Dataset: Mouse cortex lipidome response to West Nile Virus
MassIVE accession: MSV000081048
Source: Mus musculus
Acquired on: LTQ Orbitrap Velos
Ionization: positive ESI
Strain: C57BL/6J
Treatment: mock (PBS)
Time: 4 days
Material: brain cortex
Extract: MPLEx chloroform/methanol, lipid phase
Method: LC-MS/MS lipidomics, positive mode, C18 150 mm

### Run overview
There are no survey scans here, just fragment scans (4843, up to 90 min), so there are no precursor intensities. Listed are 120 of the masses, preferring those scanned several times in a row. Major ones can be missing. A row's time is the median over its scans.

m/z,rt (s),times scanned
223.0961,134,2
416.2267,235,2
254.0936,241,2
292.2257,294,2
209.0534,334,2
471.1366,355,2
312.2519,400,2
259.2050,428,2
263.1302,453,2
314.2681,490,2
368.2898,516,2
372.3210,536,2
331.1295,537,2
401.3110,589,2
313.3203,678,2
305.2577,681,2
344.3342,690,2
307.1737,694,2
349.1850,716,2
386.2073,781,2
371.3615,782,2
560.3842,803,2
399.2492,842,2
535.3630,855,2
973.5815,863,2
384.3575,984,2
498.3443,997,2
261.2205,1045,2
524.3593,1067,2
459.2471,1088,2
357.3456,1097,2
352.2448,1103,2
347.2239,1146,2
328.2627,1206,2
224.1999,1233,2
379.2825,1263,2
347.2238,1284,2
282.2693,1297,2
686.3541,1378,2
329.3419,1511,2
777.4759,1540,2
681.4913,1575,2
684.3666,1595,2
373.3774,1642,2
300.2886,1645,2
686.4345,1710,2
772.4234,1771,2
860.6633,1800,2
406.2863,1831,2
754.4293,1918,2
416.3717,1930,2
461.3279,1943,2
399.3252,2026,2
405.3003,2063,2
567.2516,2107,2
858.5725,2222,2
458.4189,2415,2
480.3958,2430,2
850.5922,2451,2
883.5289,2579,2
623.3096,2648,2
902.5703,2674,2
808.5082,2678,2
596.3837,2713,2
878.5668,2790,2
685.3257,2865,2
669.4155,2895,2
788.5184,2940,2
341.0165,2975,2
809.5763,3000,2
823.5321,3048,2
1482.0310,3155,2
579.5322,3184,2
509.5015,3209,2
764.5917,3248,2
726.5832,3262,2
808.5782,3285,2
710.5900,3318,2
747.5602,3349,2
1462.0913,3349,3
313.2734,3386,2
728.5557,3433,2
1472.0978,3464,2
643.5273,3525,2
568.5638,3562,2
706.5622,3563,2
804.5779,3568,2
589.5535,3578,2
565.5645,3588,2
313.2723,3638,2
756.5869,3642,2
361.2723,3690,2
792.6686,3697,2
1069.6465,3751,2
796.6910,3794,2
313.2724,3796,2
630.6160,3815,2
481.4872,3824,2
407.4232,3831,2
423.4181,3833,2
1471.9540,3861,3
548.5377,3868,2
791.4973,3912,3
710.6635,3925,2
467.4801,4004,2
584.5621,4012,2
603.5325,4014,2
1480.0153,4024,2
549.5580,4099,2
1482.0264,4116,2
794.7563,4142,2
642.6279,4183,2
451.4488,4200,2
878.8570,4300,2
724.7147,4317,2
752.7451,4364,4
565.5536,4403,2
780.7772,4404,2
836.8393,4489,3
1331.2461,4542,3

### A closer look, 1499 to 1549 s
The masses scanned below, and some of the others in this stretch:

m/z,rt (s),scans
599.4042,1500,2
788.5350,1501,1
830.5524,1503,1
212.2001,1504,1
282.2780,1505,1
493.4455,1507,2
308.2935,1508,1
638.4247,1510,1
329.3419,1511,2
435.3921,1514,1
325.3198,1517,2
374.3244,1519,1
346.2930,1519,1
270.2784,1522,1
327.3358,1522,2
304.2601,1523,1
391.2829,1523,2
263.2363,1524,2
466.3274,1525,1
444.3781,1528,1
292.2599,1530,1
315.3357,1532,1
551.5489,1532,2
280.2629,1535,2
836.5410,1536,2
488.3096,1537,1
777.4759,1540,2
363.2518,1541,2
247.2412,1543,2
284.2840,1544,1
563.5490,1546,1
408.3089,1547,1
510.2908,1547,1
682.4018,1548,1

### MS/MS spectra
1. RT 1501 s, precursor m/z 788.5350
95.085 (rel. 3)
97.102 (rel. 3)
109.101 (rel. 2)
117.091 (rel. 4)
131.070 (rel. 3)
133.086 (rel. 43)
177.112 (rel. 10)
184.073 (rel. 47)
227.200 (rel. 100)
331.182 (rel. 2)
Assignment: Probably PS 36:2, C42H78NO10P, as [M+H]+.
Fragment ions: 117.091 = C6H13O2+; 184.073 = C5H15NO4P+; 227.200 = C14H27O2+

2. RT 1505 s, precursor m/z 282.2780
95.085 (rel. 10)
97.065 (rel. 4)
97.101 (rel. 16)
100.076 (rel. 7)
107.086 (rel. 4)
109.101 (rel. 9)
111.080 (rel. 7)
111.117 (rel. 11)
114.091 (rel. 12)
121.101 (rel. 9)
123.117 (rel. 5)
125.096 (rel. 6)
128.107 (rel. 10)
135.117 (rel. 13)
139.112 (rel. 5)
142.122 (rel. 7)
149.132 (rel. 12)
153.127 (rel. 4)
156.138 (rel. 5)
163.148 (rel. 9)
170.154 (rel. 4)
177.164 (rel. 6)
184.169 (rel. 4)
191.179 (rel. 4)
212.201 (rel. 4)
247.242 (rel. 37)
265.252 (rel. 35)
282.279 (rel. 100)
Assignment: A weak lead: FA 18:1 amide, C18H35NO, [M+H]+.
Fragment ions: 95.085 = C7H11+; 97.065 = C6H9O+; 97.101 = C7H13+; 100.076 = C5H10NO+; 107.086 = C8H11+; 109.101 = C8H13+; 111.080 = C7H11O+; 111.117 = C8H15+; 114.091 = C6H12NO+; 121.101 = C9H13+; 123.117 = C9H15+; 125.096 = C8H13O+; 128.107 = C7H14NO+; 135.117 = C10H15+; 139.112 = C9H15O+; 142.122 = C8H16NO+; 149.132 = C11H17+; 153.127 = C10H17O+; 156.138 = C9H18NO+; 170.154 = C10H20NO+; 184.169 = C11H22NO+; 212.201 = C13H26NO+; 247.242 = C18H31+; 265.252 = C18H33O+; 282.279 = C18H36NO+ precursor

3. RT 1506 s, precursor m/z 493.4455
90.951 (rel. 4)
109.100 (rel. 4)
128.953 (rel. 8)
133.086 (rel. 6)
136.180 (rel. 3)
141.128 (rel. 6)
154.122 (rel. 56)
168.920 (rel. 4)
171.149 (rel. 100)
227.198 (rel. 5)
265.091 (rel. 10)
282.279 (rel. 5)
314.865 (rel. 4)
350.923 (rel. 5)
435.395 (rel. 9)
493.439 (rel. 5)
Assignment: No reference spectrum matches. Ranked ion formulas (unconfirmed): C29H57N4O2+, score 0.46. Low-mass fragments fit 141.128 C9H17O+.

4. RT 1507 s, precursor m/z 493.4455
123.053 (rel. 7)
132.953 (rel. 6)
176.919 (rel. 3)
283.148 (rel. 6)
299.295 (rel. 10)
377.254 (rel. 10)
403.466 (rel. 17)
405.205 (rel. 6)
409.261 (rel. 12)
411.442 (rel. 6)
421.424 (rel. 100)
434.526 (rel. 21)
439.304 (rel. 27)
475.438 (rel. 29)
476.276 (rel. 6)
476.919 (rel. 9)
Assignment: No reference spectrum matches. Ranked ion formulas (unconfirmed): C29H57N4O2+, score 0.45. Mass differences fit H2O to 475.438.

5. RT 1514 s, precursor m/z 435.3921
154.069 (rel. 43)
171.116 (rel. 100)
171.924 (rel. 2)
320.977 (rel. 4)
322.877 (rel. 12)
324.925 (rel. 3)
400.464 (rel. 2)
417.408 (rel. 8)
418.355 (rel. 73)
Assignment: Ion formula probably C27H51N2O2+. A better scan would help confirm this.

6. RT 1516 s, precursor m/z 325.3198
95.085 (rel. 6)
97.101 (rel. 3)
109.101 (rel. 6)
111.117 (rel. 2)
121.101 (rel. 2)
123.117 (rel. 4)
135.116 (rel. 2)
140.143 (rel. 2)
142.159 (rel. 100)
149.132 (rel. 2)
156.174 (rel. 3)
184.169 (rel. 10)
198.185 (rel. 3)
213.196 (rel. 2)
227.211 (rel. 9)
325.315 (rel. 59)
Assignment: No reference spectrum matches. Ranked ion formulas (unconfirmed): C20H41N2O+, score 0.68. Top candidate: [M+H]+ of C20H40N2O. Assuming C20H41N2O+: fragment formulas: 227.211 C13H27N2O+, 184.169 C11H22NO+, 142.159 C9H20N+, 109.101 C8H13+, 95.085 C7H11+.

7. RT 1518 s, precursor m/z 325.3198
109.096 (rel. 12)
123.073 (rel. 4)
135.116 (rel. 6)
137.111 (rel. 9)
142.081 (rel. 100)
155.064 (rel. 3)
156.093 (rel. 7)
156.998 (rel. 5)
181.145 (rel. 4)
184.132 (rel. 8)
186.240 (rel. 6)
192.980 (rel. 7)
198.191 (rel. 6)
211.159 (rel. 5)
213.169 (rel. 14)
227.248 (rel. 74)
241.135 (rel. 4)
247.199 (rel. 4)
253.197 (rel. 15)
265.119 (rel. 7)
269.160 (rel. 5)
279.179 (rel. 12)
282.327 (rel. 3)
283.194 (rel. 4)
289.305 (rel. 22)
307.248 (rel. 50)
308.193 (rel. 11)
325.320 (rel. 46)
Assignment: Composition C20H41N2O+; not identified further. A better scan would help confirm this. Much of the strong signal is not assigned to this ion.

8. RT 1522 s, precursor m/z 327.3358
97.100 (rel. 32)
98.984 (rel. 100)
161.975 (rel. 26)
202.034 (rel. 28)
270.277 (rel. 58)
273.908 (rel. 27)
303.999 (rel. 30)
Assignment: Composition C20H43N2O+; not identified further. A better scan would help confirm this.

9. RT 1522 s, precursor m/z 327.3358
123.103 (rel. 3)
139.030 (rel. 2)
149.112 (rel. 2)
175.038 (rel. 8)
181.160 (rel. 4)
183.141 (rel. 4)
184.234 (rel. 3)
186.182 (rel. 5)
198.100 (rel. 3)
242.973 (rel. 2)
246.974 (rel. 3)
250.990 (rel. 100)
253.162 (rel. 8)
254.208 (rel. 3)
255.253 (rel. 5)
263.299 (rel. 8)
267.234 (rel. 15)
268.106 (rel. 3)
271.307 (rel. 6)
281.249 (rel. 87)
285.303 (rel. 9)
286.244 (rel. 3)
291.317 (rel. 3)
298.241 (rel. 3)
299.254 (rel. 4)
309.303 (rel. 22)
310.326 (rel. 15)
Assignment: Composition C20H43N2O+; not identified further. A better scan would help confirm this. Much of the strong signal is not assigned to this ion.

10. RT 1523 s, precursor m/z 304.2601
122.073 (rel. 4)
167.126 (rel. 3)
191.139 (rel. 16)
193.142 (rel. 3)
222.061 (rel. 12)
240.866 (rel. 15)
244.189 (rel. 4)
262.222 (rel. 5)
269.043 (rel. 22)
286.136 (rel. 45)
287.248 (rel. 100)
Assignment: Composition C18H35NNaO+; not identified further. This ion alone may not settle the call. Much of the strong signal is not assigned to this ion.

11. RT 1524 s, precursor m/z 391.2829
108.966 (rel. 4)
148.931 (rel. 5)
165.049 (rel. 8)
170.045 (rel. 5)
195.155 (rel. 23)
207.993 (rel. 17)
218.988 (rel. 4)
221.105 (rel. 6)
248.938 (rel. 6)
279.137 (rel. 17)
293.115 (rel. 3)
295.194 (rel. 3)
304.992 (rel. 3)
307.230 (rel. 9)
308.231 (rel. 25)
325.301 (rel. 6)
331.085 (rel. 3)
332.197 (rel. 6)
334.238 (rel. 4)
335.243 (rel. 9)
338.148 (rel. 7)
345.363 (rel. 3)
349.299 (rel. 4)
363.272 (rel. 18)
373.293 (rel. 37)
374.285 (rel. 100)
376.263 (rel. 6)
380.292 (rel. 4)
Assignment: Ion formula probably C24H39O4+.

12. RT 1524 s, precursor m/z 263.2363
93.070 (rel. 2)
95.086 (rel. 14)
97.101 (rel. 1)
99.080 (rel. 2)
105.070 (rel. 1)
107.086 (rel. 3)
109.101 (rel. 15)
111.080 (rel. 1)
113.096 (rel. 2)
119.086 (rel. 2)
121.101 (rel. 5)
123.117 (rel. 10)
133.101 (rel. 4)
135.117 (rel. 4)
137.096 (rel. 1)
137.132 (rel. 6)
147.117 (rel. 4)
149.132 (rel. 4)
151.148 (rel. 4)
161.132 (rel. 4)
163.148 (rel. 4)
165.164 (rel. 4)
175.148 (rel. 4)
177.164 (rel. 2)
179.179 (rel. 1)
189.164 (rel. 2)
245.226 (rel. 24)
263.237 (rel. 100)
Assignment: Composition C18H31O+; not identified further. Likely class: Fatty Acyls.
Fragment ions: 93.070 = C7H9+; 95.086 = C7H11+; 97.101 = C7H13+; 99.080 = C6H11O+; 105.070 = C8H9+; 107.086 = C8H11+; 109.101 = C8H13+; 111.080 = C7H11O+; 113.096 = C7H13O+; 119.086 = C9H11+; 121.101 = C9H13+; 123.117 = C9H15+; 133.101 = C10H13+; 135.117 = C10H15+; 137.096 = C9H13O+; 137.132 = C10H17+; 147.117 = C11H15+; 149.132 = C11H17+; 151.148 = C11H19+; 161.132 = C12H17+; 163.148 = C12H19+; 165.164 = C12H21+; 175.148 = C13H19+; 177.164 = C13H21+; 179.179 = C13H23+; 189.164 = C14H21+; 245.226 = C18H29+; 263.237 = C18H31O+ precursor

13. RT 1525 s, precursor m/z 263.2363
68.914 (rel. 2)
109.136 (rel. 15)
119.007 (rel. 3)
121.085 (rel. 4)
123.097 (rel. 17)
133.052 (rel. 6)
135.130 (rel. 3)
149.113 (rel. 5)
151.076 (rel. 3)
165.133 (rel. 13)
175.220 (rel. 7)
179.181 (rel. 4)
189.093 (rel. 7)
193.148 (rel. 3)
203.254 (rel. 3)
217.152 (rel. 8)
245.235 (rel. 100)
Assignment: Composition C18H31O+; not identified further. A better scan would help confirm this. Much of the strong signal is not assigned to this ion.

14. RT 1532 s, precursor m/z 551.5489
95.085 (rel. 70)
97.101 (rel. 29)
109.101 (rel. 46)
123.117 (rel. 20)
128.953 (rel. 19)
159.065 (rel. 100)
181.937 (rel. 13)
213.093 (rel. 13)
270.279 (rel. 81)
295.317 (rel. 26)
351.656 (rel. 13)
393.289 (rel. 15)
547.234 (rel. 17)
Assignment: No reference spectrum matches. No formula scored well. Low-mass fragments fit 123.117 C9H15+, 109.101 C8H13+, 97.101 C7H13+, 95.085 C7H11+.

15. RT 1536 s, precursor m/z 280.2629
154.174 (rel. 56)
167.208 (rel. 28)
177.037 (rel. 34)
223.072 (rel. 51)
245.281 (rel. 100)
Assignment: Ion formula probably C18H34NO+. Much of the strong signal is not assigned to this ion.

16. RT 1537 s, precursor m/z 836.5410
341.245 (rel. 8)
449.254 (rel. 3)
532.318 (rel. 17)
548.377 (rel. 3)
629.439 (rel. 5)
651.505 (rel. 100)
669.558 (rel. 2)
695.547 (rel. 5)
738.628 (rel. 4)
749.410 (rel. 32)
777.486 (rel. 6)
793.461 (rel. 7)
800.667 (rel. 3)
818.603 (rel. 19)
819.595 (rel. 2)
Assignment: Composition C46H79NO10P+; not identified further. A better scan would help confirm this.

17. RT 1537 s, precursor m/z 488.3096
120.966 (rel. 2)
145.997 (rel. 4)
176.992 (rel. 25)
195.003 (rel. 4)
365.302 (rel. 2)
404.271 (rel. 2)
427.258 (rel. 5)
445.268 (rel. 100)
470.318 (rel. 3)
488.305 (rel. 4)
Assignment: Probably LPE O-18:1, C23H48NO6P, as [M+Na]+.
Fragment ions: 176.992 = C3H7NaO5P+; 195.003 = C3H9NaO6P+; 427.258 = C21H41NaO5P+; 445.268 = C21H43NaO6P+

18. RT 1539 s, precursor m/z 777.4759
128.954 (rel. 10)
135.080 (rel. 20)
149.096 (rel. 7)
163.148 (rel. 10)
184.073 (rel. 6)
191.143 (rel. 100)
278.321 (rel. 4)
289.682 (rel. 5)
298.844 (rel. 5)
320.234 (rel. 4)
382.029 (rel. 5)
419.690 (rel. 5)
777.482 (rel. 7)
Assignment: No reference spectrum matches. No formula scored well. Low-mass fragments fit 163.148 C12H19+, 149.096 C10H13O+, 135.080 C9H11O+.

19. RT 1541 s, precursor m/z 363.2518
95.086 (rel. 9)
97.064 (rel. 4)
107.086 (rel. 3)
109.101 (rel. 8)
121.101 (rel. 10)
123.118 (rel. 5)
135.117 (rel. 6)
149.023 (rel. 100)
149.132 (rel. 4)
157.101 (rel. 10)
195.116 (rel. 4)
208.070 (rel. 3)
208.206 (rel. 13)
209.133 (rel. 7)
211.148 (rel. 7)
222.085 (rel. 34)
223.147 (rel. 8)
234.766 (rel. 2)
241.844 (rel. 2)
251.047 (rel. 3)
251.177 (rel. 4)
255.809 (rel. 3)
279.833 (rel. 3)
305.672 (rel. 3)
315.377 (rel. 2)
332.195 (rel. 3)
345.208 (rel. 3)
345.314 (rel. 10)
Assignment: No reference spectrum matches. No formula scored well. Low-mass fragments fit 157.101 C12H13+, 135.117 C10H15+, 121.101 C9H13+, 109.101 C8H13+, 95.086 C7H11+.

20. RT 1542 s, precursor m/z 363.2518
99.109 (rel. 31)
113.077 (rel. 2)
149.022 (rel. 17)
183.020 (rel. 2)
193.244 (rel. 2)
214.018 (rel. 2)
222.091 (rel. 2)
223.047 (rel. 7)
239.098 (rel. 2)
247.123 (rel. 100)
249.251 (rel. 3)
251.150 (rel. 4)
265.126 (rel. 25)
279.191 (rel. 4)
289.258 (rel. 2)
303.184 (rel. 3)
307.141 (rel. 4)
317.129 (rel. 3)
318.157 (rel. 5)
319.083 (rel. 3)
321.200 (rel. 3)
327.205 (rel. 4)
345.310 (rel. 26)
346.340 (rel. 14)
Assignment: Ion formula probably C22H35O4+. A better scan would help confirm this. Much of the strong signal is not assigned to this ion.

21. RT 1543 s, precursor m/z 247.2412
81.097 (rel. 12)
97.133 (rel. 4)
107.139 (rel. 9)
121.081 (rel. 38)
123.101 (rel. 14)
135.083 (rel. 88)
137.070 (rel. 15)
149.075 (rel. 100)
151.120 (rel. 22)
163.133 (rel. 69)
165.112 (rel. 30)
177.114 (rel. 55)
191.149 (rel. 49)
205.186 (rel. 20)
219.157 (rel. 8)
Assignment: Composition C18H31+; not identified further. A better scan would help confirm this. Much of the strong signal is not assigned to this ion.

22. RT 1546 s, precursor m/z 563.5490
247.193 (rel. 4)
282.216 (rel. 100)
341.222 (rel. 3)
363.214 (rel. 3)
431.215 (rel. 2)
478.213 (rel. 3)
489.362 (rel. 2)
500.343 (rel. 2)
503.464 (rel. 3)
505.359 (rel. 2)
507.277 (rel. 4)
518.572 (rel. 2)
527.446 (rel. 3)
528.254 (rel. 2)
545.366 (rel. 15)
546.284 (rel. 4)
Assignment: Ion formula probably C36H71N2O2+. This ion alone may not settle the call. Much of the strong signal is not assigned to this ion.

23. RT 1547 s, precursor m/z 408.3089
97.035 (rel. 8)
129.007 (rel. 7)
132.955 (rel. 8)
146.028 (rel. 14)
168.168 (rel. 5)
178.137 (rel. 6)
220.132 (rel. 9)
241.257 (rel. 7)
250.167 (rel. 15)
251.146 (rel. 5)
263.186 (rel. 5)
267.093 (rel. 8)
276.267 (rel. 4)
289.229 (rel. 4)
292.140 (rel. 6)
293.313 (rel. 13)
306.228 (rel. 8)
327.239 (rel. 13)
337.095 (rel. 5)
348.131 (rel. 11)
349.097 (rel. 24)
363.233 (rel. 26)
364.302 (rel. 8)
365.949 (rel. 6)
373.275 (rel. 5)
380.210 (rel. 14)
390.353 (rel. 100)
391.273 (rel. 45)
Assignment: Ion formula probably C24H42NO4+.

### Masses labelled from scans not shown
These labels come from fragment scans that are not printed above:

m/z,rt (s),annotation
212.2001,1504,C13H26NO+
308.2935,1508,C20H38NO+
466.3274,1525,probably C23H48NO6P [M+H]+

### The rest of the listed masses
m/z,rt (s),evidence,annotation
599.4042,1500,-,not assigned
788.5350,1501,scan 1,"likely PS 36:2, C42H78NO10P [M+H]+"
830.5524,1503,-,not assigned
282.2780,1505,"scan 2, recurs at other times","tentatively FA 18:1 amide, C18H35NO [M+H]+, usually a lab contaminant (perhaps background, or a peak's tail)"
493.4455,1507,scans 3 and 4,not assigned
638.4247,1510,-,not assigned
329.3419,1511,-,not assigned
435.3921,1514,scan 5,tentatively C27H51N2O2+
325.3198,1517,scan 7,probably C20H41N2O+ (the spectrum may be mixed)
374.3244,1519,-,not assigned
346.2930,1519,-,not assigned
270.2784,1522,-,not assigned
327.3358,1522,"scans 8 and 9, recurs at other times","probably C20H43N2O+ (perhaps background, or a peak's tail)"
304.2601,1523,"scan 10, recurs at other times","probably C18H35NNaO+ (the spectrum may be mixed) (perhaps background, or a peak's tail)"
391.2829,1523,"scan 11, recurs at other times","tentatively C24H39O4+ (perhaps background, or a peak's tail)"
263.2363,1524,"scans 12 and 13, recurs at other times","C18H31O+ (perhaps background, or a peak's tail)"
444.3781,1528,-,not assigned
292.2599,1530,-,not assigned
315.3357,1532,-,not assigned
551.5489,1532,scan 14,not assigned
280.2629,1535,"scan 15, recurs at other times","tentatively C18H34NO+ (the spectrum may be mixed) (perhaps background, or a peak's tail)"
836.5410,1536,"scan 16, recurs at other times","probably C46H79NO10P+ (perhaps background, or a peak's tail)"
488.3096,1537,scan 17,"likely LPE O-18:1, C23H48NO6P [M+Na]+"
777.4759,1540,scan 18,not assigned
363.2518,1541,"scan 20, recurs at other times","tentatively C22H35O4+ (the spectrum may be mixed) (perhaps background, or a peak's tail)"
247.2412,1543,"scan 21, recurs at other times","probably C18H31+ (the spectrum may be mixed) (perhaps background, or a peak's tail)"
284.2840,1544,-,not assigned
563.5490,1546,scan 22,tentatively C36H71N2O2+ (the spectrum may be mixed)
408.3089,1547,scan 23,tentatively C24H42NO4+
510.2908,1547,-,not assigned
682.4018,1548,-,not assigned